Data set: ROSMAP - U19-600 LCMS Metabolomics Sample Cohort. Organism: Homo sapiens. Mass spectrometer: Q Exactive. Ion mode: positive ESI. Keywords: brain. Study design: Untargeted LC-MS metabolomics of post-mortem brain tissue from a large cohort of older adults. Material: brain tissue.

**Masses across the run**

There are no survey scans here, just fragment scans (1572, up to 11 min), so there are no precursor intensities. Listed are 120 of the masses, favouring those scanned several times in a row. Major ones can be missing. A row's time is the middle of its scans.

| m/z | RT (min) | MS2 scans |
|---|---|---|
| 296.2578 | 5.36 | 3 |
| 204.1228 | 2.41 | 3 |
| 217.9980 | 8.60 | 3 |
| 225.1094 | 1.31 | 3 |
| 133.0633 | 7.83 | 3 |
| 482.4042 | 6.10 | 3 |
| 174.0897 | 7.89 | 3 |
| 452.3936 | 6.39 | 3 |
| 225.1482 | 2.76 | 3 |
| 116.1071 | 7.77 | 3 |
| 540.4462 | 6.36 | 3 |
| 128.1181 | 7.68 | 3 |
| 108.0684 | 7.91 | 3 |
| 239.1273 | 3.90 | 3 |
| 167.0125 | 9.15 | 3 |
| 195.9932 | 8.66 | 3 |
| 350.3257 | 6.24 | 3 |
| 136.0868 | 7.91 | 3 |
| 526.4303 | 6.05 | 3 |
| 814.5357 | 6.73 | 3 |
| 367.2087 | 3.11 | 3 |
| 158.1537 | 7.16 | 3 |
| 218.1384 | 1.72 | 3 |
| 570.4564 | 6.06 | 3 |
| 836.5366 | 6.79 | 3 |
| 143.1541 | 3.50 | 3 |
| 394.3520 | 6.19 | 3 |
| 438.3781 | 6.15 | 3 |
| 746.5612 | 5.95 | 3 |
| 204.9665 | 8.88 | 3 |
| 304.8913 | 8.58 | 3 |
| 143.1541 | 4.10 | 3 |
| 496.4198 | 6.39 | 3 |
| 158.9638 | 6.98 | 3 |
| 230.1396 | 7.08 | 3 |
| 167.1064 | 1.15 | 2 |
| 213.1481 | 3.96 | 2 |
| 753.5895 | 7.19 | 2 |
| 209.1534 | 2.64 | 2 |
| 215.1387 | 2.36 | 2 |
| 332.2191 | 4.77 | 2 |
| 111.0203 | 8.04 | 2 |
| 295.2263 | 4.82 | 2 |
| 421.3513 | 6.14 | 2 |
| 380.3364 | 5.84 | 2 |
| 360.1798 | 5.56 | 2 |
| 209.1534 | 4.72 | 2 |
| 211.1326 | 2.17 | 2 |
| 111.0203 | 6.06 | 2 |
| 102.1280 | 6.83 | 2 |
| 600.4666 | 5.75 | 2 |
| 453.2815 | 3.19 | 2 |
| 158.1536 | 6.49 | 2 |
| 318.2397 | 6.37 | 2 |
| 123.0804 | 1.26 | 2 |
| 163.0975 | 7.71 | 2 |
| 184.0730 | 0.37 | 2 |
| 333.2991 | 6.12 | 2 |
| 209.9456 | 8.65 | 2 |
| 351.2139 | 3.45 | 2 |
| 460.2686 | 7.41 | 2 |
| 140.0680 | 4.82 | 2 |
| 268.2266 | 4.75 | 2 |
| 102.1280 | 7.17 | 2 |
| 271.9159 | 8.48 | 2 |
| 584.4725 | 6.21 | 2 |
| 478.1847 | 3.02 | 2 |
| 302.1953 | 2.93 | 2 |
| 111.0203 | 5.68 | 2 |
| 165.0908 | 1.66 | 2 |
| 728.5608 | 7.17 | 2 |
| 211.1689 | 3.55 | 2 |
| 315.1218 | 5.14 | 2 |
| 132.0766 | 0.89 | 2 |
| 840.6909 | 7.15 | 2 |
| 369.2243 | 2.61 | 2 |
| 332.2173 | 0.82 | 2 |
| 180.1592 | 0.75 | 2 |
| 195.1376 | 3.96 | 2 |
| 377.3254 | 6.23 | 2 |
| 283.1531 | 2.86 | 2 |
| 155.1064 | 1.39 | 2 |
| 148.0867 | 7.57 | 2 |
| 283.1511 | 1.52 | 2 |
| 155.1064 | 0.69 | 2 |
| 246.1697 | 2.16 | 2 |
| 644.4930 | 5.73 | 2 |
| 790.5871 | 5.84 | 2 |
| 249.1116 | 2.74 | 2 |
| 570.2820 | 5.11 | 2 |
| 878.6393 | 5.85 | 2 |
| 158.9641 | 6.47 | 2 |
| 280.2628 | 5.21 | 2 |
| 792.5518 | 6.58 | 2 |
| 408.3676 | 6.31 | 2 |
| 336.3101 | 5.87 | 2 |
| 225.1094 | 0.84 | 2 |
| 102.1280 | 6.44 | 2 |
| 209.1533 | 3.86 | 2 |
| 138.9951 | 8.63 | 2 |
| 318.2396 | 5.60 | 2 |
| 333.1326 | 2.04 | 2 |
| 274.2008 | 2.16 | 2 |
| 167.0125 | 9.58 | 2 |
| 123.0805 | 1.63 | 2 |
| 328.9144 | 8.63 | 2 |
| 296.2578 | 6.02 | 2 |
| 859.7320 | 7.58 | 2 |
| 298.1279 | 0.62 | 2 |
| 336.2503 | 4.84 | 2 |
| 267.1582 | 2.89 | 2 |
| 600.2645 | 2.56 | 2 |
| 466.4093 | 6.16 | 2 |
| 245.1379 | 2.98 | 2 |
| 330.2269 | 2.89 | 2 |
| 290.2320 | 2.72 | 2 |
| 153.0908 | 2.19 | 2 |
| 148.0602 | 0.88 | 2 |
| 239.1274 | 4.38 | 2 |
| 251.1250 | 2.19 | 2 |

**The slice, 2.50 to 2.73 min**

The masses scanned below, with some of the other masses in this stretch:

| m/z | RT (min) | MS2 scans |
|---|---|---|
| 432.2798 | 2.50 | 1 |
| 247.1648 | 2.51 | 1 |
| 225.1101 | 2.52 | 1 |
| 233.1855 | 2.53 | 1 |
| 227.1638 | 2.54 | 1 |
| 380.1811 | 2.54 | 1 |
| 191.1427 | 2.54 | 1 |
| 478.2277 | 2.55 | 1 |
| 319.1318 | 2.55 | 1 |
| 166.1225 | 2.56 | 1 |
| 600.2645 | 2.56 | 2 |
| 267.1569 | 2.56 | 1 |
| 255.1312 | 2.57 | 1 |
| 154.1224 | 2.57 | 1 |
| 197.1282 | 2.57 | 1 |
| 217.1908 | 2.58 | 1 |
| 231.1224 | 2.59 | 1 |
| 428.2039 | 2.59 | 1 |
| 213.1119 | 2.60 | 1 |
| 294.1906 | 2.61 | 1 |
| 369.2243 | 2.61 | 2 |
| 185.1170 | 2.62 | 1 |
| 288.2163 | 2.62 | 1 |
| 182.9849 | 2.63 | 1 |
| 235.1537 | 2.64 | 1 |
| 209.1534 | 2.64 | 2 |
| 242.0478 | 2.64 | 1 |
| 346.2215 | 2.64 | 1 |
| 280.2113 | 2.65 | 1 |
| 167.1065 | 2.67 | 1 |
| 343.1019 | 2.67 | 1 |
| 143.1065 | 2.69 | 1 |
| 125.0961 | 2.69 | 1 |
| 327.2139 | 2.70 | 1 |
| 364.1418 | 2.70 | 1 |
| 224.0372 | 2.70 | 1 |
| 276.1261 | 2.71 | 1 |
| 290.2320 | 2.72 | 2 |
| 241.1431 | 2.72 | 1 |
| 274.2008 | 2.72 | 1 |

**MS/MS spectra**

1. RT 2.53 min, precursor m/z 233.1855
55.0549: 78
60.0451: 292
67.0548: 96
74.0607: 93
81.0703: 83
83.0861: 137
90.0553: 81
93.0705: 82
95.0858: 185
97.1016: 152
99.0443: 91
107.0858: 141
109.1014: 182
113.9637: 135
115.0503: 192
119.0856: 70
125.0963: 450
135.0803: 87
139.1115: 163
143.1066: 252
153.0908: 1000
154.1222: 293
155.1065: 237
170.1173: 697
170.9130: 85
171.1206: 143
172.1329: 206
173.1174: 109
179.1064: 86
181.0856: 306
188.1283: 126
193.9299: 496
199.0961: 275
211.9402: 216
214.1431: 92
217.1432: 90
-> Best ion formula, uncertain: C11H25N2O3+. (p = 0.70).
Peaks: 55.0549 = C4H7+; 60.0451 = C2H6NO+; 67.0548 = C5H7+; 74.0607 = C3H8NO+; 81.0703 = C6H9+; 83.0861 = C6H11+; 90.0553 = C3H8NO2+; 93.0705 = C7H9+; 95.0858 = C7H11+; 97.1016 = C7H13+; 99.0443 = C5H7O2+; 107.0858 = C8H11+; 109.1014 = C8H13+; 115.0503 = C4H7N2O2+; 119.0856 = C9H11+; 125.0963 = C8H13O+; 139.1115 = C9H15O+; 143.1066 = C8H15O2+ loss of C3H10N2O; 154.1222 = C9H16NO+; 155.1065 = C9H15O2+; 170.1173 = C9H16NO2+; 172.1329 = C9H18NO2+ loss of C2H7NO; 173.1174 = C9H17O3+ loss of C2H8N2; 188.1283 = C9H18NO3+ loss of C2H7N

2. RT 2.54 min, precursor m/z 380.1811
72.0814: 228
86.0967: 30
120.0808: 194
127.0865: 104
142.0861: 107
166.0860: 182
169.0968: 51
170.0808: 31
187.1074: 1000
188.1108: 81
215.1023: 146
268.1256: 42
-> [M+H]+ of C18H25N3O6; a weak lead is Asp-Val-Phe, CC(C)C(NC(=O)C(N)CC(=O)O)C(=O)NC(Cc1ccccc1)C(=O)O or something close to it. (p = 0.68).
Peaks: 72.0814 = C4H10N+; 120.0808 = C8H10N+; 127.0865 = C6H11N2O+; 142.0861 = C7H12NO2+; 166.0860 = C9H12NO2+; 169.0968 = C8H13N2O2+; 187.1074 = C8H15N2O3+; 215.1023 = C9H15N2O4+

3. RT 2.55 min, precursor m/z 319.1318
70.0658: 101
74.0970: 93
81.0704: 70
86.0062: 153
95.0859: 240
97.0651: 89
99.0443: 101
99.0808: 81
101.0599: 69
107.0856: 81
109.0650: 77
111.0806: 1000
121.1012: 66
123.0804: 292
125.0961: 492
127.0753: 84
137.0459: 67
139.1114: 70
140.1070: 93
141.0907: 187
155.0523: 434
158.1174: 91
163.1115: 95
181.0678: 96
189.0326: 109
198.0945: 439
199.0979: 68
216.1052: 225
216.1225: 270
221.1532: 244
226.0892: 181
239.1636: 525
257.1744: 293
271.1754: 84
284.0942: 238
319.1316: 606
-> Best ion formula, uncertain: C13H23N2O5S+. (p = 0.61).
Peaks: 70.0658 = C4H8N+; 74.0970 = C4H12N+; 81.0704 = C6H9+; 86.0062 = C3H4NS+; 95.0859 = C7H11+; 97.0651 = C6H9O+; 99.0443 = C5H7O2+; 99.0808 = C6H11O+; 101.0599 = C5H9O2+; 107.0856 = C8H11+; 109.0650 = C7H9O+; 111.0806 = C7H11O+; 121.1012 = C9H13+; 123.0804 = C8H11O+; 125.0961 = C8H13O+; 127.0753 = C7H11O2+; 139.1114 = C9H15O+; 140.1070 = C8H14NO+; 141.0907 = C8H13O2+; 155.0523 = C8H11OS+; 158.1174 = C8H16NO2+; 163.1115 = C11H15O+; 181.0678 = C10H13OS+; 189.0326 = C6H9N2O3S+; 198.0945 = C10H16NOS+; 216.1052 = C10H18NO2S+; 216.1225 = C10H18NO4+; 226.0892 = C11H16NO2S+ loss of C2H7NO3; 284.0942 = C13H18NO4S+ loss of H2O + NH3; 319.1316 = C13H23N2O5S+ precursor
Candidates for C13H22N2O5S [M+H]+, with the chance of each: 12% O=C(O)CCCCCCC1NC(C(=O)NCC(=O)O)CS1 (in silico); 88% not listed

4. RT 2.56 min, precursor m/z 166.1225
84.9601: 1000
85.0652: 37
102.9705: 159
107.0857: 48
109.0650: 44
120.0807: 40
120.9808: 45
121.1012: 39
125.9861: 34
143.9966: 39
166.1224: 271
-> Ion formula C10H16NO+; adduct and structure open. Some main peaks are unassigned, so the spectrum may be mixed.

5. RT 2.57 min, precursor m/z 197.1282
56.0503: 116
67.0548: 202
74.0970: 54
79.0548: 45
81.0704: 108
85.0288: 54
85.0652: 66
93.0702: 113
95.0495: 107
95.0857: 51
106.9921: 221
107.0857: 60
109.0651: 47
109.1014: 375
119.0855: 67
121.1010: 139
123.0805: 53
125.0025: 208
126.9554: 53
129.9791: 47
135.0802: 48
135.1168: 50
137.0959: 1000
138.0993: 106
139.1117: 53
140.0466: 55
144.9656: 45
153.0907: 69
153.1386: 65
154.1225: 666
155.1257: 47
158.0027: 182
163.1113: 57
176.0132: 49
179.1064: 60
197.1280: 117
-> Best ion formula, uncertain: C10H17N2O2+. (p = 0.76).
Peaks: 56.0503 = C3H6N+; 67.0548 = C5H7+; 74.0970 = C4H12N+; 79.0548 = C6H7+; 81.0704 = C6H9+; 85.0288 = C4H5O2+; 85.0652 = C5H9O+; 93.0702 = C7H9+; 95.0495 = C6H7O+; 95.0857 = C7H11+; 107.0857 = C8H11+ loss of C2H6N2O2; 109.0651 = C7H9O+ loss of C3H8N2O; 109.1014 = C8H13+ loss of C2H4N2O2; 119.0855 = C9H11+ loss of CH6N2O2; 121.1010 = C9H13+ loss of CH4N2O2; 123.0805 = C8H11O+ loss of C2H6N2O; 135.0802 = C9H11O+ loss of CH6N2O; 137.0959 = C9H13O+ loss of CH4N2O; 139.1117 = C9H15O+ loss of CH2N2O; 153.0907 = C9H13O2+ loss of CH4N2; 153.1386 = C9H17N2+ loss of CO2; 154.1225 = C9H16NO+ loss of HNCO; 197.1280 = C10H17N2O2+ precursor

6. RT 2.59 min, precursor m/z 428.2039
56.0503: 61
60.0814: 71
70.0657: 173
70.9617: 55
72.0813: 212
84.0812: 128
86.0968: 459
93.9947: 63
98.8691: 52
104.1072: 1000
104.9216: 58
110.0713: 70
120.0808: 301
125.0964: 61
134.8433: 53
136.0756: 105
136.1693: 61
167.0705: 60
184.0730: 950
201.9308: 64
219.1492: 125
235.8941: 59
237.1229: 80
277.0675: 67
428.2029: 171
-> Likely the lipid LPC 9:1;O2 (C17H34NO9P, [M+H]+). (p = 0.74).
Peaks: 56.0503 = C3H6N+; 60.0814 = C3H10N+; 70.0657 = C4H8N+; 72.0813 = C4H10N+; 84.0812 = C5H10N+; 86.0968 = C5H12N+; 104.1072 = C5H14NO+; 120.0808 = C8H10N+; 125.0964 = C8H13O+; 136.0756 = C8H10NO+; 167.0705 = C9H11O3+; 184.0730 = C5H15NO4P+; 277.0675 = C7H18O9P+; 428.2029 = C17H35NO9P+ precursor

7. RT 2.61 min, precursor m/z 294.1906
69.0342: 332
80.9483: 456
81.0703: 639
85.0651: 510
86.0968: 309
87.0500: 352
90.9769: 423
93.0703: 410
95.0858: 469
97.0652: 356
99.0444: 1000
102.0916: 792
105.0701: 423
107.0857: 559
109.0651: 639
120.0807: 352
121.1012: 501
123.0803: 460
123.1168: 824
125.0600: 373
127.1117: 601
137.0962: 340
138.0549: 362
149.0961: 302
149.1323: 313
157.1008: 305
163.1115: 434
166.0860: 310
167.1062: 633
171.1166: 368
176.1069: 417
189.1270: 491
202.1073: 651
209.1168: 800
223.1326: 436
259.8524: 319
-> Best ion formula, uncertain: C13H28NO6+. A better scan would help confirm this. (p = 0.81).
Peaks: 69.0342 = C4H5O+; 81.0703 = C6H9+; 85.0651 = C5H9O+; 93.0703 = C7H9+; 95.0858 = C7H11+; 97.0652 = C6H9O+; 99.0444 = C5H7O2+; 105.0701 = C8H9+; 107.0857 = C8H11+; 109.0651 = C7H9O+; 121.1012 = C9H13+; 123.0803 = C8H11O+; 123.1168 = C9H15+; 125.0600 = C7H9O2+; 127.1117 = C8H15O+; 137.0962 = C9H13O+; 149.0961 = C10H13O+; 149.1323 = C11H17+; 157.1008 = C12H13+; 163.1115 = C11H15O+; 167.1062 = C10H15O2+; 176.1069 = C11H14NO+; 209.1168 = C12H17O3+; 223.1326 = C13H19O3+

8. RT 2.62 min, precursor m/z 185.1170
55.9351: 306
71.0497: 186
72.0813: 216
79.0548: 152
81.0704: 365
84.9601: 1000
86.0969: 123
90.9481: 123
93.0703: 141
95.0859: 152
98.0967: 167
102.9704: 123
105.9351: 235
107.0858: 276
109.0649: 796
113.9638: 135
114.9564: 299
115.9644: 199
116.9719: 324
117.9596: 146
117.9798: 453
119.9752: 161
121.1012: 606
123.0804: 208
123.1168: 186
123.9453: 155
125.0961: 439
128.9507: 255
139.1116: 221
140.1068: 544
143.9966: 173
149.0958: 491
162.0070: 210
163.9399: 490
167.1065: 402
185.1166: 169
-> Neutral losses: H2O to 167.1065, 2 H2O to 149.0958, C2H4O2 to 125.0961, CH2O2 + H2O to 121.1012. By mass alone: 140.1068 C8H14NO+, 139.1116 C9H15O+, 125.0961 C8H13O+, 123.1168 C9H15+, 123.0804 C8H11O+, 121.1012 C9H13+, 109.0649 C7H9O+, 107.0858 C8H11+, 95.0859 C7H11+, 93.0703 C7H9+.

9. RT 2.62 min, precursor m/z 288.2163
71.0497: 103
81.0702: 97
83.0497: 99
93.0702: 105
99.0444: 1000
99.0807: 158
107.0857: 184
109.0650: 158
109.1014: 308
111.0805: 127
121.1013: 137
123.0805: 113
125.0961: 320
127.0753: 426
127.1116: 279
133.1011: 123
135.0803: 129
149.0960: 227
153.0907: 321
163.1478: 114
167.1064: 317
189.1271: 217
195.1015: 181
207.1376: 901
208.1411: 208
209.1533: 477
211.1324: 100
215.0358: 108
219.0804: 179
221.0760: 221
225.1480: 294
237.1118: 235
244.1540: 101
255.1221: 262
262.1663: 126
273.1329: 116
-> Likely formula C15H26O4 ([M+NH4]+, ion C15H30NO4+). (p = 0.80).
Peaks: 71.0497 = C4H7O+; 81.0702 = C6H9+; 83.0497 = C5H7O+; 93.0702 = C7H9+; 99.0444 = C5H7O2+; 99.0807 = C6H11O+; 107.0857 = C8H11+; 109.0650 = C7H9O+; 109.1014 = C8H13+; 111.0805 = C7H11O+; 121.1013 = C9H13+; 123.0805 = C8H11O+; 125.0961 = C8H13O+; 127.0753 = C7H11O2+; 127.1116 = C8H15O+; 133.1011 = C10H13+; 135.0803 = C9H11O+; 149.0960 = C10H13O+; 153.0907 = C9H13O2+; 163.1478 = C12H19+; 189.1271 = C13H17O+; 207.1376 = C13H19O2+; 209.1533 = C13H21O2+; 211.1324 = C12H19O3+; 225.1480 = C13H21O3+; 244.1540 = C12H22NO4+ loss of C3H8

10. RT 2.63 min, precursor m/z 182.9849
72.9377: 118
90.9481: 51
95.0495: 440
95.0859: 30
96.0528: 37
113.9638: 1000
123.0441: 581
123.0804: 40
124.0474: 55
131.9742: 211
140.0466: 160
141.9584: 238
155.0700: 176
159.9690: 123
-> Likely iron adduct ion: FeC5H7N2O2+. (p = 0.88)

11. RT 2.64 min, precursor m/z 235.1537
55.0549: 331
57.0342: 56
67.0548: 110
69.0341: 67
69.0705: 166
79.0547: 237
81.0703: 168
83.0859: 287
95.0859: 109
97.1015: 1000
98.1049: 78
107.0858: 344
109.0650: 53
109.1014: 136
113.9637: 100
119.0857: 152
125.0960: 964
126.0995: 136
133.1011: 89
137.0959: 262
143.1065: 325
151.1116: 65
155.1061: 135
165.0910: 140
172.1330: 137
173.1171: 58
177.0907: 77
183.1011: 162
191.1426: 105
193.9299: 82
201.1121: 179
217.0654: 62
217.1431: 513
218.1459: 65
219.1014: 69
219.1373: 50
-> Tentatively the lipid MG 8:0;O (C11H22O5, [M+H]+). (p = 0.80).
Peaks: 55.0549 = C4H7+; 57.0342 = C3H5O+; 67.0548 = C5H7+; 69.0341 = C4H5O+; 69.0705 = C5H9+; 79.0547 = C6H7+; 81.0703 = C6H9+; 83.0859 = C6H11+; 95.0859 = C7H11+; 97.1015 = C7H13+; 107.0858 = C8H11+; 109.0650 = C7H9O+; 109.1014 = C8H13+; 119.0857 = C9H11+; 125.0960 = C8H13O+; 133.1011 = C10H13+; 137.0959 = C9H13O+; 143.1065 = C8H15O2+ loss of C3H8O3; 151.1116 = C10H15O+; 155.1061 = C9H15O2+; 165.0910 = C10H13O2+; 173.1171 = C9H17O3+ loss of C2H6O2; 183.1011 = C10H15O3+; 201.1121 = C10H17O4+; 217.1431 = C11H21O4+ loss of H2O

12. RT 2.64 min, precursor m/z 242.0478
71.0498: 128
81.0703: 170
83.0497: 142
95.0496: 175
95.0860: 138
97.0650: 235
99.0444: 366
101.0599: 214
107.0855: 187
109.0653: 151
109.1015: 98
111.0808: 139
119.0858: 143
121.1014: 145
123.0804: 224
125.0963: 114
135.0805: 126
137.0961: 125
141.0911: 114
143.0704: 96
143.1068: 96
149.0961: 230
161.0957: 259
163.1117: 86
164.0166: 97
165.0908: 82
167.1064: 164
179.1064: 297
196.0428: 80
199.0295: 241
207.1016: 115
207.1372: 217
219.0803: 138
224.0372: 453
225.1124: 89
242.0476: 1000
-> Likely formula C10H11NO4S ([M+H]+, ion C10H12NO4S+). A better scan would help confirm this. (p = 0.81).
Peaks: 71.0498 = C4H7O+; 81.0703 = C6H9+; 83.0497 = C5H7O+; 95.0496 = C6H7O+; 95.0860 = C7H11+; 97.0650 = C6H9O+; 99.0444 = C5H7O2+; 101.0599 = C5H9O2+; 107.0855 = C8H11+; 109.0653 = C7H9O+; 111.0808 = C7H11O+; 119.0858 = C9H11+; 123.0804 = C8H11O+; 135.0805 = C9H11O+; 143.0704 = C7H11O3+ loss of C3HNOS; 164.0166 = C8H6NOS+ loss of C2H6O3; 196.0428 = C9H10NO2S+ loss of CH2O2; 199.0295 = C8H9NO3S+•; 224.0372 = C10H10NO3S+ loss of H2O; 242.0476 = C10H12NO4S+ precursor

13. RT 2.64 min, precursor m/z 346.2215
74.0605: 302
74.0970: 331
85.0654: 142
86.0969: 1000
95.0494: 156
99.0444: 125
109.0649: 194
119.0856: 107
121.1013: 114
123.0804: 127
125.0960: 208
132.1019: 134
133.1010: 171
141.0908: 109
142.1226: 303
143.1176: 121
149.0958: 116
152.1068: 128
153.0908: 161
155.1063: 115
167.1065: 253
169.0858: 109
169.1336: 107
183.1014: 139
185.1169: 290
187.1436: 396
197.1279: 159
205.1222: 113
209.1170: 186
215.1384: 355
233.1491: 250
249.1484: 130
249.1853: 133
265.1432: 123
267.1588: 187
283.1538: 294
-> Best ion formula, uncertain: C17H32NO6+. A better scan would help confirm this. (p = 0.76).
Peaks: 85.0654 = C5H9O+; 95.0494 = C6H7O+; 99.0444 = C5H7O2+; 109.0649 = C7H9O+; 119.0856 = C9H11+; 121.1013 = C9H13+; 123.0804 = C8H11O+; 125.0960 = C8H13O+; 133.1010 = C10H13+; 141.0908 = C8H13O2+; 149.0958 = C10H13O+; 152.1068 = C9H14NO+; 153.0908 = C9H13O2+; 155.1063 = C9H15O2+; 167.1065 = C10H15O2+; 169.0858 = C9H13O3+; 183.1014 = C10H15O3+; 185.1169 = C10H17O3+; 249.1484 = C15H21O3+; 249.1853 = C16H25O2+; 265.1432 = C15H21O4+; 267.1588 = C15H23O4+; 283.1538 = C15H23O5+

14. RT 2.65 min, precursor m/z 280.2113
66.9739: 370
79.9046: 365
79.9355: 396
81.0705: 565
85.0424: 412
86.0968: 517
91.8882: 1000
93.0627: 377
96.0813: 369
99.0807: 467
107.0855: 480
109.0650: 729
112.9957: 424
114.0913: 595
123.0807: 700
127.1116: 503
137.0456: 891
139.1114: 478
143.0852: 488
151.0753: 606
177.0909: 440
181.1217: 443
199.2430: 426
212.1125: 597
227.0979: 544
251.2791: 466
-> Best ion formula, uncertain: C13H30NO5+. Another ion of the same compound would help confirm this. (p = 0.84).
Peaks: 81.0705 = C6H9+; 86.0968 = C5H12N+; 96.0813 = C6H10N+; 99.0807 = C6H11O+; 107.0855 = C8H11+; 109.0650 = C7H9O+; 114.0913 = C6H12NO+; 123.0807 = C8H11O+; 127.1116 = C8H15O+; 139.1114 = C9H15O+; 143.0852 = C11H11+; 151.0753 = C9H11O2+; 181.1217 = C11H17O2+

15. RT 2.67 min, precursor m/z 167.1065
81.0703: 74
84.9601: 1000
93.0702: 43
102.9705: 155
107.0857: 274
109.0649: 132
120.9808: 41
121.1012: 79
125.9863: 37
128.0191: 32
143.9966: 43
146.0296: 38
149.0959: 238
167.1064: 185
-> Likely formula C10H14O2 ([M+H]+, ion C10H15O2+).

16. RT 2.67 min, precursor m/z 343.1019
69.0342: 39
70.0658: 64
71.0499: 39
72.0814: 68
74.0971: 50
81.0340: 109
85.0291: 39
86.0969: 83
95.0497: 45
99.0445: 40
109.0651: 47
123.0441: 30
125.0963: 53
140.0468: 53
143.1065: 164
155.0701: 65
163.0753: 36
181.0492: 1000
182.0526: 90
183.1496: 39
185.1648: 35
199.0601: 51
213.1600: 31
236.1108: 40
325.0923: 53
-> Likely formula C15H18O9 ([M+H]+, ion C15H19O9+). (p = 0.79).
Peaks: 81.0340 = C5H5O+; 95.0497 = C6H7O+; 109.0651 = C7H9O+; 125.0963 = C8H13O+; 143.1065 = C8H15O2+; 155.0701 = C8H11O3+; 181.0492 = C9H9O4+; 199.0601 = C9H11O5+; 325.0923 = C15H17O8+ loss of H2O

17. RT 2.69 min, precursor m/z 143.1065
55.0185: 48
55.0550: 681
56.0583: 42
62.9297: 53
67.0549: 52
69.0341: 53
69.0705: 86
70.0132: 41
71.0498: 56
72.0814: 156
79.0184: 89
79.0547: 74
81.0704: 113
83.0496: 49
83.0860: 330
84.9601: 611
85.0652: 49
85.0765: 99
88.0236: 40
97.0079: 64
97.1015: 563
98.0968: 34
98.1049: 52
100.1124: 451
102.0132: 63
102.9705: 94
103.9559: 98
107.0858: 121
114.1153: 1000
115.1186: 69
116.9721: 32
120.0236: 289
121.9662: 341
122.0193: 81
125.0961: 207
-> Ion formula C8H15O2+; adduct and structure open. Possibly formed in the source. Some main peaks are unassigned, so the spectrum may be mixed.

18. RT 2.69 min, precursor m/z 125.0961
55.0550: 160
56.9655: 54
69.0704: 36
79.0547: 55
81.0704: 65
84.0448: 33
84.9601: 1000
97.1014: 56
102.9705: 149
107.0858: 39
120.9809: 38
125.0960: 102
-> Best ion formula, uncertain: C8H13O+. Possibly formed in the source. Some main peaks are unassigned, so the spectrum may be mixed.

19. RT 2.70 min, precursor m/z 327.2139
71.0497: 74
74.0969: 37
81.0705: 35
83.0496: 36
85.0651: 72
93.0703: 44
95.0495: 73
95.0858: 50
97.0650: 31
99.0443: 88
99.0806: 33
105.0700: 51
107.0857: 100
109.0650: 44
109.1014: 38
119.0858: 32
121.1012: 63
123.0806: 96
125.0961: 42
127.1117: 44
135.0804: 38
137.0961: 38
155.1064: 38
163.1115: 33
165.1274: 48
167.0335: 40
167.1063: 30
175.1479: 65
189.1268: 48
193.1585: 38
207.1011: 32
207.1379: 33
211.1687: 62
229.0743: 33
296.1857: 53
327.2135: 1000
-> By mass alone: 127.1117 C8H15O+, 125.0961 C8H13O+, 123.0806 C8H11O+, 121.1012 C9H13+, 119.0858 C9H11+, 109.1014 C8H13+, 109.0650 C7H9O+, 107.0857 C8H11+, 105.0700 C8H9+, 99.0806 C6H11O+, 99.0443 C5H7O2+, 97.0650 C6H9O+, 95.0858 C7H11+, 95.0495 C6H7O+, 93.0703 C7H9+, 85.0651 C5H9O+, 83.0496 C5H7O+.

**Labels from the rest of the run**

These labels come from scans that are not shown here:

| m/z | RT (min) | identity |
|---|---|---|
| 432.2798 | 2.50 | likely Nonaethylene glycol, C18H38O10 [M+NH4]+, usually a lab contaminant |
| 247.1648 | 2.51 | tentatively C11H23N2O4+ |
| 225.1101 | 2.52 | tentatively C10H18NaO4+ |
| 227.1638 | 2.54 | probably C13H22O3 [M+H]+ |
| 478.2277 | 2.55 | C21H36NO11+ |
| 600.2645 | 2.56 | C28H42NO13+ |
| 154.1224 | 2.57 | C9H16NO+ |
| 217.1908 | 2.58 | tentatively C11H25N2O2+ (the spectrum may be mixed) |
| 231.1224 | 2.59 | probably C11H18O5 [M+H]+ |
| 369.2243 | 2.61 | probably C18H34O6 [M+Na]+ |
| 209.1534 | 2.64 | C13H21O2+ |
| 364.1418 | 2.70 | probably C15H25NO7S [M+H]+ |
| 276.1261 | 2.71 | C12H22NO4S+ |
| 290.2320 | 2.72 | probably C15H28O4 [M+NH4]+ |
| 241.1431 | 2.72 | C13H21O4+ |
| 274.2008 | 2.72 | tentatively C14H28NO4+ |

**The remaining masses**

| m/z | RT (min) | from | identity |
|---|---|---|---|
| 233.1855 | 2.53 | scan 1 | tentatively C11H25N2O3+ |
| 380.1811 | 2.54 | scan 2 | tentatively Asp-Val-Phe or an isomer, C18H25N3O6 [M+H]+ |
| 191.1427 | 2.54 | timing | probably [M+H-2H2O]+ of the molecule that gives 227.1638 (C13H22O3) |
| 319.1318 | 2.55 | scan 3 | tentatively C13H23N2O5S+ |
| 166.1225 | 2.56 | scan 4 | probably C10H16NO+ (the spectrum may be mixed) |
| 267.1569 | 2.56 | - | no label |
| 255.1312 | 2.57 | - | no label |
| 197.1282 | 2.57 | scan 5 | tentatively C10H17N2O2+ |
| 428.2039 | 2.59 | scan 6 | likely LPC 9:1;O2, C17H34NO9P [M+H]+ |
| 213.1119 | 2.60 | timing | probably [M+H-H2O]+ of the molecule that gives 231.1224 (C11H18O5) |
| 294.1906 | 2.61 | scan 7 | tentatively C13H28NO6+ |
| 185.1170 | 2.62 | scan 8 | no label |
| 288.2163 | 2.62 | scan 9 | probably C15H26O4 [M+NH4]+ |
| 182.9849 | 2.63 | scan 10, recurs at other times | probably an iron adduct ion (perhaps background, or a peak's tail) |
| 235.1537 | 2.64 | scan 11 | tentatively MG 8:0;O, C11H22O5 [M+H]+ |
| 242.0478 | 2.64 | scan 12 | probably C10H11NO4S [M+H]+ |
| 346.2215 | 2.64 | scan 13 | tentatively C17H32NO6+ |
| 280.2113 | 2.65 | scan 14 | tentatively C13H30NO5+ |
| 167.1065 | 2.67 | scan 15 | probably C10H14O2 [M+H]+ |
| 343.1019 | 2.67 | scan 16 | probably C15H18O9 [M+H]+ |
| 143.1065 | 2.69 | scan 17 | probably C8H15O2+ (the spectrum may be mixed) |
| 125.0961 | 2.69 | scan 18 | tentatively C8H13O+ (the spectrum may be mixed) |
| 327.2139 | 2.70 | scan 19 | no label |
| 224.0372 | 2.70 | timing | probably [M+H-H2O]+ of the molecule that gives 242.0478 (C10H11NO4S) |

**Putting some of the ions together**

- At 2.54 min, 2 masses probably come from one molecule, C13H22O3: 227.1638 [M+H]+ and 191.1427 [M+H-2H2O]+.
- At 2.59 min, 2 masses probably come from one molecule, C11H18O5: 231.1224 [M+H]+ and 213.1119 [M+H-H2O]+.
- At 2.64 min, 2 masses probably come from one molecule, C10H11NO4S: 242.0478 [M+H]+ and 224.0372 [M+H-H2O]+.